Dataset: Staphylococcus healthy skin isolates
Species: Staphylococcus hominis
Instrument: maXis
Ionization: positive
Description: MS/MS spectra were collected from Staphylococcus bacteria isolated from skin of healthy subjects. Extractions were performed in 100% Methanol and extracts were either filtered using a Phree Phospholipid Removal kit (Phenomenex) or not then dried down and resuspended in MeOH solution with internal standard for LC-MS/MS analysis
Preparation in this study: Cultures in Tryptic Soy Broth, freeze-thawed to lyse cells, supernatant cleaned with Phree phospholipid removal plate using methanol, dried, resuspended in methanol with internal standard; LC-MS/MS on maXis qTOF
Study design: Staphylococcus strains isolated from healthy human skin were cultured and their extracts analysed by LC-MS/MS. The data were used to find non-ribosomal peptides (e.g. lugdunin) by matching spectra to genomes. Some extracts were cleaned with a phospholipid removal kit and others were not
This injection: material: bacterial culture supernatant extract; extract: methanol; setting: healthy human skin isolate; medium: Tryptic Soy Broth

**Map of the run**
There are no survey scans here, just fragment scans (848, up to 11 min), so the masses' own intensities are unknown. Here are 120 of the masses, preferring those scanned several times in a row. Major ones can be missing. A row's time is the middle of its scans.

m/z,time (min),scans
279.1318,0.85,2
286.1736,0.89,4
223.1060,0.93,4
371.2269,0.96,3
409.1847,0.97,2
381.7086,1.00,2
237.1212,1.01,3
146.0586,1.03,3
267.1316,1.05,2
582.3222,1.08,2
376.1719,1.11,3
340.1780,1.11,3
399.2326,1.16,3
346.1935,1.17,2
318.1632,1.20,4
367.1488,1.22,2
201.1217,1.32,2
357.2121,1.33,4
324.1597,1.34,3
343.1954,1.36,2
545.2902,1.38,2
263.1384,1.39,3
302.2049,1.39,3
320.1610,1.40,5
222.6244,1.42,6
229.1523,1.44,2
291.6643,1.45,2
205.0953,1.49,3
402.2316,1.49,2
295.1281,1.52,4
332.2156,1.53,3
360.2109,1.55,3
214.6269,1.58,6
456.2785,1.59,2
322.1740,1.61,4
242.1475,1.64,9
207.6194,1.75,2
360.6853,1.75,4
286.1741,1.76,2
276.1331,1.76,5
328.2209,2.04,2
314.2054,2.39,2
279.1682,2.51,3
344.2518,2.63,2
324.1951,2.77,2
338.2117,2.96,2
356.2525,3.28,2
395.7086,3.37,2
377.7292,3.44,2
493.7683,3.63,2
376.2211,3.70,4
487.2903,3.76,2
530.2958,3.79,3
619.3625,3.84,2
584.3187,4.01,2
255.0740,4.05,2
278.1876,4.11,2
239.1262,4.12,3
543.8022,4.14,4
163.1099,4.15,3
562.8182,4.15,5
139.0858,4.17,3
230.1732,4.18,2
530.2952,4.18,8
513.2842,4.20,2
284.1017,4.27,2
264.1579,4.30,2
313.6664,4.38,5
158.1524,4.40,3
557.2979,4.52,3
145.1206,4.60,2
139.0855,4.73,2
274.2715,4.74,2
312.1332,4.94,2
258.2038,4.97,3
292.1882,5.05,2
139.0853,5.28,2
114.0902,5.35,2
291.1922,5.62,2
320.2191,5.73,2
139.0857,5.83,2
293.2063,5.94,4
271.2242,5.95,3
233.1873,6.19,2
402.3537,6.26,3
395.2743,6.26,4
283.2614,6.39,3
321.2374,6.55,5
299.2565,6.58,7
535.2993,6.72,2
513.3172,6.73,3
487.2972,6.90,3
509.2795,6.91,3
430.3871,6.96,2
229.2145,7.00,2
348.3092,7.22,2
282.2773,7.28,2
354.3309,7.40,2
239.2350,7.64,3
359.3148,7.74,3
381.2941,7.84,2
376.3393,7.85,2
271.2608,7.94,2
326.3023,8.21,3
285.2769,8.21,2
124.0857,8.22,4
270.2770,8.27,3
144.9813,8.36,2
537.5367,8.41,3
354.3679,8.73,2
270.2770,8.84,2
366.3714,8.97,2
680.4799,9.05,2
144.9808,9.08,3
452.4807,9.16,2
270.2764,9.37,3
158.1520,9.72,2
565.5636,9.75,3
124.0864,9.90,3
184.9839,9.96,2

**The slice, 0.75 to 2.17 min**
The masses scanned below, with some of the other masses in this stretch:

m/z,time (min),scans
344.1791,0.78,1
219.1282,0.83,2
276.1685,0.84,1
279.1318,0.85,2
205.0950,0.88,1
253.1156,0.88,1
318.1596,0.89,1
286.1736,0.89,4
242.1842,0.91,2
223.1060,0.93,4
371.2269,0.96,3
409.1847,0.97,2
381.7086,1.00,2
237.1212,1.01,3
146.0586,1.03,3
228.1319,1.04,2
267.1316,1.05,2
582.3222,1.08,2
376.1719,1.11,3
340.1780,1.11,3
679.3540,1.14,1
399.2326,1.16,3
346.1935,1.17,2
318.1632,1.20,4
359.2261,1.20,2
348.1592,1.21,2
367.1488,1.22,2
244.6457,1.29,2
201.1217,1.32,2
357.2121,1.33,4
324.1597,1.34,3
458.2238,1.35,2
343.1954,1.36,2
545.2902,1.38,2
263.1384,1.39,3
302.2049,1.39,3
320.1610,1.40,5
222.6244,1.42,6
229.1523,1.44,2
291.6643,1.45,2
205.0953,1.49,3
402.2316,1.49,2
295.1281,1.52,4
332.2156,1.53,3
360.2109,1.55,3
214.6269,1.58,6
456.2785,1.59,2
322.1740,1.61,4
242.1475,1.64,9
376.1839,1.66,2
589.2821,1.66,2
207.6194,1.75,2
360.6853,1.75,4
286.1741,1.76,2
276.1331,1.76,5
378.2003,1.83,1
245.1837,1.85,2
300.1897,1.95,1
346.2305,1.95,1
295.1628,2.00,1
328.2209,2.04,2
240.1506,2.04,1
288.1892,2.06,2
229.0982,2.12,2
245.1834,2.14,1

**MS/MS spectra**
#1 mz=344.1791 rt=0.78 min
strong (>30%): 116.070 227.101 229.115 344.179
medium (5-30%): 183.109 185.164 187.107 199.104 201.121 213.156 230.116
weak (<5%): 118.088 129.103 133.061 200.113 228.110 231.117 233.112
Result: [M+H]+ of C15H25N3O6; a weak lead is Val-Glu-Pro, CC(C)C(N)C(=O)NC(CCC(=O)O)C(=O)N1CCCC1C(=O)O or something close to it. Likely class: Carboxylic acids and derivatives.
Peak assignments:
  116.070 C5H10NO2+
  118.088 C5H12NO2+
  129.103 C6H13N2O+
  133.061 C4H9N2O3+
  185.164 C10H21N2O+
  187.107 C8H15N2O3+
  201.121 C9H17N2O3+
  227.101 C10H15N2O4+
  229.115 C10H17N2O4+
  233.112 C9H17N2O5+
  344.179 precursor

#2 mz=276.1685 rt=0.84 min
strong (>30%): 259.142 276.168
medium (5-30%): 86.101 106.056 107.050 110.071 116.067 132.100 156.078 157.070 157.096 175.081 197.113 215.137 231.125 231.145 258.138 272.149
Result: Tentative composition C15H22N3O2+. This scan alone may not settle the call.
Peak assignments:
  107.050 C7H7O+
  110.071 C5H8N3+
  132.100 C6H14NO2+
  156.078 C6H10N3O2+
  157.096 C7H13N2O2+
  259.142 C15H19N2O2+ (NH3 lost)
  276.168 precursor

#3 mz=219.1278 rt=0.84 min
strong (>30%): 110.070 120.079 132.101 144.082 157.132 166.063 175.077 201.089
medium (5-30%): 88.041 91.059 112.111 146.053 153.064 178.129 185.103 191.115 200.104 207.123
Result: Possibly a dimer of the ion at 110.070. Fragments with one fitting formula: 112.111 C7H14N+. No confident formula. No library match.

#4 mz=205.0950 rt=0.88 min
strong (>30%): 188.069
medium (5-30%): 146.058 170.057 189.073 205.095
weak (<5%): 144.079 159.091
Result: [M+H]+ of C11H12N2O2, probably Tryptophan, NC(Cc1c[nH]c2ccccc12)C(=O)O. Likely class: Indoles and derivatives.
Candidates for C11H12N2O2 [M+H]+, with the chance of each:
  Tryptophan, NC(Cc1c[nH]c2ccccc12)C(=O)O: 0.84
  not listed: 0.16
Peak assignments:
  146.058 C9H8NO+ (C2H5NO lost)
  159.091 C10H11N2+ tryptophan immonium
  188.069 C11H10NO2+ (NH3 lost)
  205.095 precursor

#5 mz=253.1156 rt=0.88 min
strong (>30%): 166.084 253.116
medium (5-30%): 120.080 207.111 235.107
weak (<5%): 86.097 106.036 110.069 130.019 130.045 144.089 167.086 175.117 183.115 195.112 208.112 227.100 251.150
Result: Ion C12H17N2O4+, likely [M+H]+ of C12H16N2O4; structure open.
Candidates for C12H16N2O4 [M+H]+, with the chance of each:
  Ser-phe, NC(CO)C(=O)NC(Cc1ccccc1)C(=O)O: 0.14
  not listed: 0.86
Peak assignments:
  86.097 C5H12N+
  120.080 C8H10N+
  166.084 C9H12NO2+ (C3H5NO2 lost)
  195.112 C10H15N2O2+ (C2H2O2 lost)
  207.111 C11H15N2O2+ (CH2O2 lost)
  227.100 C10H15N2O4+ (C2H2 lost)
  235.107 C12H15N2O3+ (H2O lost)
  253.116 precursor

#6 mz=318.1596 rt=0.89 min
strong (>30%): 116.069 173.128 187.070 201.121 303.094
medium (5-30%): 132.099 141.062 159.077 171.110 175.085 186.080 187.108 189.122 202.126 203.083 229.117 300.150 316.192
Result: Neutral losses: H2O to 300.150. Fragments with one fitting formula: 116.069 C5H10NO2+. No confident formula. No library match.

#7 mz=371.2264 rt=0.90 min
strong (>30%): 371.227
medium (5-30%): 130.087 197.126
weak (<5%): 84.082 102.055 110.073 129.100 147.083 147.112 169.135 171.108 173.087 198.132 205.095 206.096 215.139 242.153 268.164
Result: Ion C17H31N4O5+, likely [M+H]+ of C17H30N4O5; structure open. This scan alone may not settle the call.
Candidates for C17H30N4O5 [M+H]+, with the chance of each:
  Pyroglutamylisoleucyllysine, CCC(C)C(NC(=O)C1CCC(=O)N1)C(=O)NC(CCCCN)C(=O)O: 0.10
  PyroGlu-Leu-Lys, CC(C)CC(NC(=O)C1CCC(=O)N1)C(=O)NC(CCCCN)C(=O)O: 0.09
  not listed: 0.81
Peak assignments:
  84.082 C5H10N+
  102.055 C4H8NO2+
  129.100 C6H13N2O+
  130.087 C6H12NO2+
  147.112 C6H15N2O2+
  169.135 C9H17N2O+
  215.139 C10H19N2O3+
  242.153 C16H20NO+
  268.164 C13H22N3O3+
  371.227 precursor

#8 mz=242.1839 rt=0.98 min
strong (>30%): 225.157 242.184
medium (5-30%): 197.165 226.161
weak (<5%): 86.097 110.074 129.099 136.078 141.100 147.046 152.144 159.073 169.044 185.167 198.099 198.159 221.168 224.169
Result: Ion formula C12H24N3O2+; adduct and structure open. This scan alone may not settle the call.

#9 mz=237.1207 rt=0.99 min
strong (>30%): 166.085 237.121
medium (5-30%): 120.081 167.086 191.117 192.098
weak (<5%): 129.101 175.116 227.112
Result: Ion C12H17N2O3+, likely [M+H]+ of C12H16N2O3; structure open.
Candidates for C12H16N2O3 [M+H]+, with the chance of each:
  Ala-phe, CC(N)C(=O)NC(Cc1ccccc1)C(=O)O: 0.16
  not listed: 0.84
Peak assignments:
  120.081 C8H10N+
  129.101 C6H13N2O+
  166.085 C9H12NO2+ (C3H5NO lost)
  191.117 C11H15N2O+ (CH2O2 lost)
  237.121 precursor

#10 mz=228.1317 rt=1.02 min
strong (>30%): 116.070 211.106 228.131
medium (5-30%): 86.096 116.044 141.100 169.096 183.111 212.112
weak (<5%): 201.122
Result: Ion formula C10H18N3O3+; adduct and structure open.
Candidates for C10H17N3O3 [M+H]+, with the chance of each:
  CC(C)CC1NC(=O)C(CC(N)=O)NC1=O: 0.17
  Cordycedipeptide A, CCC(C)C1NC(=O)C(CC(N)=O)NC1=O: 0.15
  not listed: 0.68
Peak assignments:
  86.096 C5H12N+
  116.044 C3H6N3O2+
  116.070 C5H10NO2+
  141.100 C7H13N2O+ (C3H5NO2 lost)
  169.096 C8H13N2O2+ (C2H5NO lost)
  183.111 C9H15N2O2+ (CH3NO lost)
  201.122 C9H17N2O3+ (HCN lost)
  211.106 C10H15N2O3+ (NH3 lost)
  228.131 precursor

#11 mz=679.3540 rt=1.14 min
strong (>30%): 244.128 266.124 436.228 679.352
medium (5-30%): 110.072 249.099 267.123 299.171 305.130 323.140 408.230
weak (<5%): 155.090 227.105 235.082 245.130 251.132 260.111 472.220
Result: Ion C29H47N10O9+, likely [M+H]+ of C29H46N10O9; structure open. Likely class: Polypeptides.
Candidates for C29H46N10O9 [M+H]+, with the chance of each:
  CC(C)CC(NC(=O)CNC(=O)C(CCC(N)=O)NC(=O)C(N)Cc1cnc[nH]1)C(=O)N1CCCC1C(=O)NC(CCC(N)=O)C(=O)O: 0.46
  CCC(C)C(NC(=O)CNC(=O)C(CCC(N)=O)NC(=O)C(N)Cc1cnc[nH]1)C(=O)N1CCCC1C(=O)NC(CCC(N)=O)C(=O)O (in silico): 0.05
  not listed: 0.49

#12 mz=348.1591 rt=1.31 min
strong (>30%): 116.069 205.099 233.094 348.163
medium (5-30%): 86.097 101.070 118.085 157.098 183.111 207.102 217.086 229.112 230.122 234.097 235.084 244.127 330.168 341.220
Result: Ion C14H26N3O5S+, likely [M+H]+ of C14H25N3O5S; structure open.
Candidates for C14H25N3O5S [M+H]+, with the chance of each:
  Thr-Met-Pro, CSCCC(NC(=O)C(N)C(C)O)C(=O)N1CCCC1C(=O)O: 0.43
  not listed: 0.57
Peak assignments:
  86.097 C5H12N+
  101.070 C4H9N2O+
  116.069 C5H10NO2+
  118.085 C5H12NO2+
  157.098 C7H13N2O2+
  183.111 C9H15N2O2+
  217.086 C13H13O3+
  230.122 C11H20NO2S+
  244.127 C10H18N3O4+

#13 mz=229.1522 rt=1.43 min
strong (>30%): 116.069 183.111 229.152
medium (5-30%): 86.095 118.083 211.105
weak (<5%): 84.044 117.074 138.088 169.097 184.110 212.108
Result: Ion C11H21N2O3+, likely [M+H]+ of C11H20N2O3; structure open.
Peak assignments:
  86.095 C5H12N+
  116.069 C5H10NO2+
  169.097 C8H13N2O2+ (C3H8O lost)
  183.111 C9H15N2O2+ (C2H6O lost)
  229.152 precursor

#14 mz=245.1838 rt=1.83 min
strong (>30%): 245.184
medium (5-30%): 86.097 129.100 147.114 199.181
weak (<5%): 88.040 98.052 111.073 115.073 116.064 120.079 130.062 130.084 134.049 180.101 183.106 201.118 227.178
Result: Ion C12H25N2O3+, likely [M+H]+ of C12H24N2O3; structure open.
Candidates for C12H24N2O3 [M+H]+, with the chance of each:
  Leucylleucine, CC(C)CC(N)C(=O)NC(CC(C)C)C(=O)O: 0.10
  H-Leu-Ile-OH, CCC(C)C(NC(=O)C(N)CC(C)C)C(=O)O: 0.04
  not listed: 0.86
Peak assignments:
  86.097 C5H12N+
  88.040 C3H6NO2+
  115.073 C6H11O2+
  147.114 C6H15N2O2+ (C6H10O lost)
  199.181 C11H23N2O+ (CH2O2 lost)
  245.184 precursor

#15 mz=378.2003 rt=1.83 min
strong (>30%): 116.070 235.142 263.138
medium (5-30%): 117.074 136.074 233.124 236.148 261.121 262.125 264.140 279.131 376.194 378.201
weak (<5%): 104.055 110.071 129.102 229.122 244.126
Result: Ion C19H28N3O5+, likely [M+H]+ of C19H27N3O5; structure open. Likely class: Carboxylic acids and derivatives.
Candidates for C19H27N3O5 [M+H]+, with the chance of each:
  Val-Tyr-Pro, CC(C)C(N)C(=O)NC(Cc1ccc(O)cc1)C(=O)N1CCCC1C(=O)O: 0.13
  Tyr-Val-Pro, CC(C)C(NC(=O)C(N)Cc1ccc(O)cc1)C(=O)N1CCCC1C(=O)O: 0.04
  not listed: 0.83
Peak assignments:
  110.071 C5H8N3+
  116.070 C5H10NO2+
  129.102 C6H13N2O+
  136.074 C8H10NO+
  229.122 C15H17O2+
  235.142 C13H19N2O2+
  244.126 C10H18N3O4+
  261.121 C14H17N2O3+
  263.138 C14H19N2O3+
  279.131 C14H19N2O4+ (C5H9NO lost)
  378.201 precursor

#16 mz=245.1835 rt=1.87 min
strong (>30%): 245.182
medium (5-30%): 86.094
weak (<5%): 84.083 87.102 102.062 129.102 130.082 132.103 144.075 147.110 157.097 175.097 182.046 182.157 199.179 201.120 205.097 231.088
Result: Ion C12H25N2O3+, likely [M+H]+ of C12H24N2O3; structure open.

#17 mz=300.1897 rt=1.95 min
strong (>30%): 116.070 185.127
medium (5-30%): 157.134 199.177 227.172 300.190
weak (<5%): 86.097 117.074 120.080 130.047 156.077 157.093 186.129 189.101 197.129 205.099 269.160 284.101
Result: Ion C14H26N3O4+, likely [M+H]+ of C14H25N3O4; structure open.
Candidates for C14H25N3O4 [M+H]+, with the chance of each:
  Leu-Ala-Pro, CC(C)CC(N)C(=O)NC(C)C(=O)N1CCCC1C(=O)O: 0.06
  Ala-Ile-Pro, CCC(C)C(NC(=O)C(C)N)C(=O)N1CCCC1C(=O)O: 0.04
  Ile-Ala-Pro, CCC(C)C(N)C(=O)NC(C)C(=O)N1CCCC1C(=O)O: 0.03
  not listed: 0.87
Peak assignments:
  116.070 C5H10NO2+
  157.134 C8H17N2O+
  185.127 C9H17N2O2+
  189.101 C11H13N2O+
  227.172 C12H23N2O2+ (C2H3NO2 lost)
  300.190 precursor

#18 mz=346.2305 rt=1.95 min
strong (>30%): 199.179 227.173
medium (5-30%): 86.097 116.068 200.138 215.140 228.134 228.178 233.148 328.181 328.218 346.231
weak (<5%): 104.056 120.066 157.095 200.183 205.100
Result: Tentative composition C16H32N3O5+. This scan alone may not settle the call.
Candidates for C16H31N3O5 [M+H]+, with the chance of each:
  Ile-Ile-Thr, CCC(C)C(N)C(=O)NC(C(=O)NC(C(=O)O)C(C)O)C(C)CC: 0.09
  Leu-Leu-Thr, CC(C)CC(N)C(=O)NC(CC(C)C)C(=O)NC(C(=O)O)C(C)O: 0.06
  Ile-Leu-Thr, CCC(C)C(N)C(=O)NC(CC(C)C)C(=O)NC(C(=O)O)C(C)O: 0.05
  Leu-Ile-Thr, CCC(C)C(NC(=O)C(N)CC(C)C)C(=O)NC(C(=O)O)C(C)O: 0.03
  not listed: 0.77
Peak assignments:
  86.097 C5H12N+
  120.066 C4H10NO3+
  199.179 C11H23N2O+
  200.138 C9H18N3O2+
  215.140 C10H19N2O3+
  227.173 C12H23N2O2+
  228.134 C10H18N3O3+
  233.148 C10H21N2O4+
  346.231 precursor

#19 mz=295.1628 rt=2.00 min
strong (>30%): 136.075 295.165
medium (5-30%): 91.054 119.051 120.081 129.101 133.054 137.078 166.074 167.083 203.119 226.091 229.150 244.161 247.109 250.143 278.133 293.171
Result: Ion C15H23N2O4+, likely [M+H]+ of C15H22N2O4; structure open. Likely class: Carboxylic acids and derivatives.
Peak assignments:
  91.054 C7H7+
  119.051 C8H7O+
  120.081 C8H10N+
  129.101 C6H13N2O+
  136.075 C8H10NO+
  203.119 C12H15N2O+ (C3H8O3 lost)
  247.109 C13H15N2O3+
  250.143 C14H20NO3+ (CH3NO lost)
  295.165 precursor

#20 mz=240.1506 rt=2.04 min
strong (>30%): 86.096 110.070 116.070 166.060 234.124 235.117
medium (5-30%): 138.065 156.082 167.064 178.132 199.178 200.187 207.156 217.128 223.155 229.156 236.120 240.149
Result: Fragments with one fitting formula: 86.096 C5H12N+. No confident formula. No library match.

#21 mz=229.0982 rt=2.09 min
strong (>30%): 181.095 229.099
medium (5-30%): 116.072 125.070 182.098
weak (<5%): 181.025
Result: [M+H]+ of C10H16N2O2S; a weak lead is cyclo(methionylpropyl), CSCCC1NC(=O)C2CCCN2C1=O or something close to it.
Peak assignments:
  116.072 C5H10NO2+
  125.070 C6H9N2O+
  181.095 C9H13N2O2+ (CH4S lost)
  229.099 precursor

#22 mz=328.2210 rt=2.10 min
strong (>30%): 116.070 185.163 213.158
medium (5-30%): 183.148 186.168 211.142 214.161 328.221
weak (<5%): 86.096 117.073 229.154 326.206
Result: Ion C16H30N3O4+, likely [M+H]+ of C16H29N3O4; structure open. Likely class: Carboxylic acids and derivatives.
Candidates for C16H29N3O4 [M+H]+, with the chance of each:
  Val-Leu-Pro, CC(C)CC(NC(=O)C(N)C(C)C)C(=O)N1CCCC1C(=O)O: 0.29
  Val-Ile-Pro, CCC(C)C(NC(=O)C(N)C(C)C)C(=O)N1CCCC1C(=O)O: 0.14
  Ile-Val-Pro, CCC(C)C(N)C(=O)NC(C(=O)N1CCCC1C(=O)O)C(C)C: 0.06
  Leu-Val-Pro, CC(C)CC(N)C(=O)NC(C(=O)N1CCCC1C(=O)O)C(C)C: 0.05
  not listed: 0.46
Peak assignments:
  86.096 C5H12N+
  116.070 C5H10NO2+
  183.148 C10H19N2O+
  185.163 C10H21N2O+
  211.142 C11H19N2O2+
  213.158 C11H21N2O2+
  229.154 C11H21N2O3+ (C5H9NO lost)
  328.221 precursor

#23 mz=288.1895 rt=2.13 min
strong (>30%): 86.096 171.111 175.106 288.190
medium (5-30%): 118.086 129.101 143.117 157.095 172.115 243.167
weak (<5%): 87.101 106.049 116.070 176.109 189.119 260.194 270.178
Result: [M+H]+ of C13H25N3O4; a weak lead is Ile-Gly-Val, CCC(C)C(N)C(=O)NCC(=O)NC(C(=O)O)C(C)C or something close to it. Likely class: Polypeptides.
Peak assignments:
  86.096 C5H12N+
  116.070 C5H10NO2+
  118.086 C5H12NO2+
  129.101 C6H13N2O+
  143.117 C7H15N2O+
  171.111 C8H15N2O2+
  175.106 C7H15N2O3+
  243.167 C12H23N2O3+ (CH3NO lost)
  270.178 C13H24N3O3+ (H2O lost)
  288.190 precursor

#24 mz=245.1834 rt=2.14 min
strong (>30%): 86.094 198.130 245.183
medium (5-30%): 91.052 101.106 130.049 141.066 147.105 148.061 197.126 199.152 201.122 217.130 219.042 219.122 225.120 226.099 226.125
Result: Ion formula C12H25N2O3+; adduct and structure open. This scan alone may not settle the call.

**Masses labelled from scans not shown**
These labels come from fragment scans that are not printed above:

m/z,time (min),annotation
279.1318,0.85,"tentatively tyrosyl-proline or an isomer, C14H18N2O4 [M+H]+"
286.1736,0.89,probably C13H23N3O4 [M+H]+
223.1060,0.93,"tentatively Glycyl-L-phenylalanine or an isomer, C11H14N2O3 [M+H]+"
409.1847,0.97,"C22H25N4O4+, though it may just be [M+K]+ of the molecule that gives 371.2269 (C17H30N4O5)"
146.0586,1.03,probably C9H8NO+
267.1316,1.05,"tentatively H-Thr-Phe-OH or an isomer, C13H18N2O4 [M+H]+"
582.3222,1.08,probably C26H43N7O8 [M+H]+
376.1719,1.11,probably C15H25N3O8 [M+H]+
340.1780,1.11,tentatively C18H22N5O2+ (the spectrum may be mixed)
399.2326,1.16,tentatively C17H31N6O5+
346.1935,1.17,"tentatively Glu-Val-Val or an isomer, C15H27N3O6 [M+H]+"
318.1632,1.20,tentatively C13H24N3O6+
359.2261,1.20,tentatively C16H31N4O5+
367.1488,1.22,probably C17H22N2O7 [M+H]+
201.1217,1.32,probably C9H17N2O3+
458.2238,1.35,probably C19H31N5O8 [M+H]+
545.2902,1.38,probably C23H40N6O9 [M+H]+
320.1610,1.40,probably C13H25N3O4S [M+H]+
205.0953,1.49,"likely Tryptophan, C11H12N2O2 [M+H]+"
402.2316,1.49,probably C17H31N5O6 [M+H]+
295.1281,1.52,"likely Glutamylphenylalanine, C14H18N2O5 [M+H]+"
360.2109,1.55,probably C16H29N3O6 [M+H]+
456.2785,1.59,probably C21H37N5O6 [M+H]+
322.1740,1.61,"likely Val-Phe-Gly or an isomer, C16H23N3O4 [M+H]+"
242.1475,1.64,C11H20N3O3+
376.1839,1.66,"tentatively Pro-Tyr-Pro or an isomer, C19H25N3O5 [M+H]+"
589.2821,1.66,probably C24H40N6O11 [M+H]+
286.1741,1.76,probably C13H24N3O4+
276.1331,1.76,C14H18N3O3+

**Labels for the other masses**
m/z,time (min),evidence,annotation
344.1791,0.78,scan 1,"tentatively Val-Glu-Pro or an isomer, C15H25N3O6 [M+H]+"
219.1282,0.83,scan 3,not assigned
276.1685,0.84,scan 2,tentatively C15H22N3O2+
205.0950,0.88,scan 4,"likely Tryptophan, C11H12N2O2 [M+H]+"
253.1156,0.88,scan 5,probably C12H16N2O4 [M+H]+
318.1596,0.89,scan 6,not assigned
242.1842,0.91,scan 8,probably C12H24N3O2+
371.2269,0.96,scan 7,probably C17H30N4O5 [M+H]+
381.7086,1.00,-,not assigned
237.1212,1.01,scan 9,probably C12H16N2O3 [M+H]+
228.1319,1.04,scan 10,C10H18N3O3+
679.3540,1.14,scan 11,probably C29H46N10O9 [M+H]+
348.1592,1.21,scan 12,probably C14H25N3O5S [M+H]+
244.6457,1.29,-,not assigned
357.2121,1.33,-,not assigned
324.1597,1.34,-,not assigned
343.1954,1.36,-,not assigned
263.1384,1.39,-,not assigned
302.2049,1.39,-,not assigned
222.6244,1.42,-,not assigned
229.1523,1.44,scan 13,probably C11H20N2O3 [M+H]+
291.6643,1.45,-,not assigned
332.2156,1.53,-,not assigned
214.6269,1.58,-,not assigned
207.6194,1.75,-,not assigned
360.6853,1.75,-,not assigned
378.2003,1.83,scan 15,probably C19H27N3O5 [M+H]+
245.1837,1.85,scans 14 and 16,probably C12H24N2O3 [M+H]+
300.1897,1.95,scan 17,probably C14H25N3O4 [M+H]+
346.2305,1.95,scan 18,tentatively C16H32N3O5+
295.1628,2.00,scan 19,probably C15H22N2O4 [M+H]+
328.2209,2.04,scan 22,probably C16H29N3O4 [M+H]+
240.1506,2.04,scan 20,not assigned
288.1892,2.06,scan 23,"tentatively Ile-Gly-Val or an isomer, C13H25N3O4 [M+H]+"
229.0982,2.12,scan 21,"tentatively cyclo(methionylpropyl) or an isomer, C10H16N2O2S [M+H]+"
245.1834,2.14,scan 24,probably C12H25N2O3+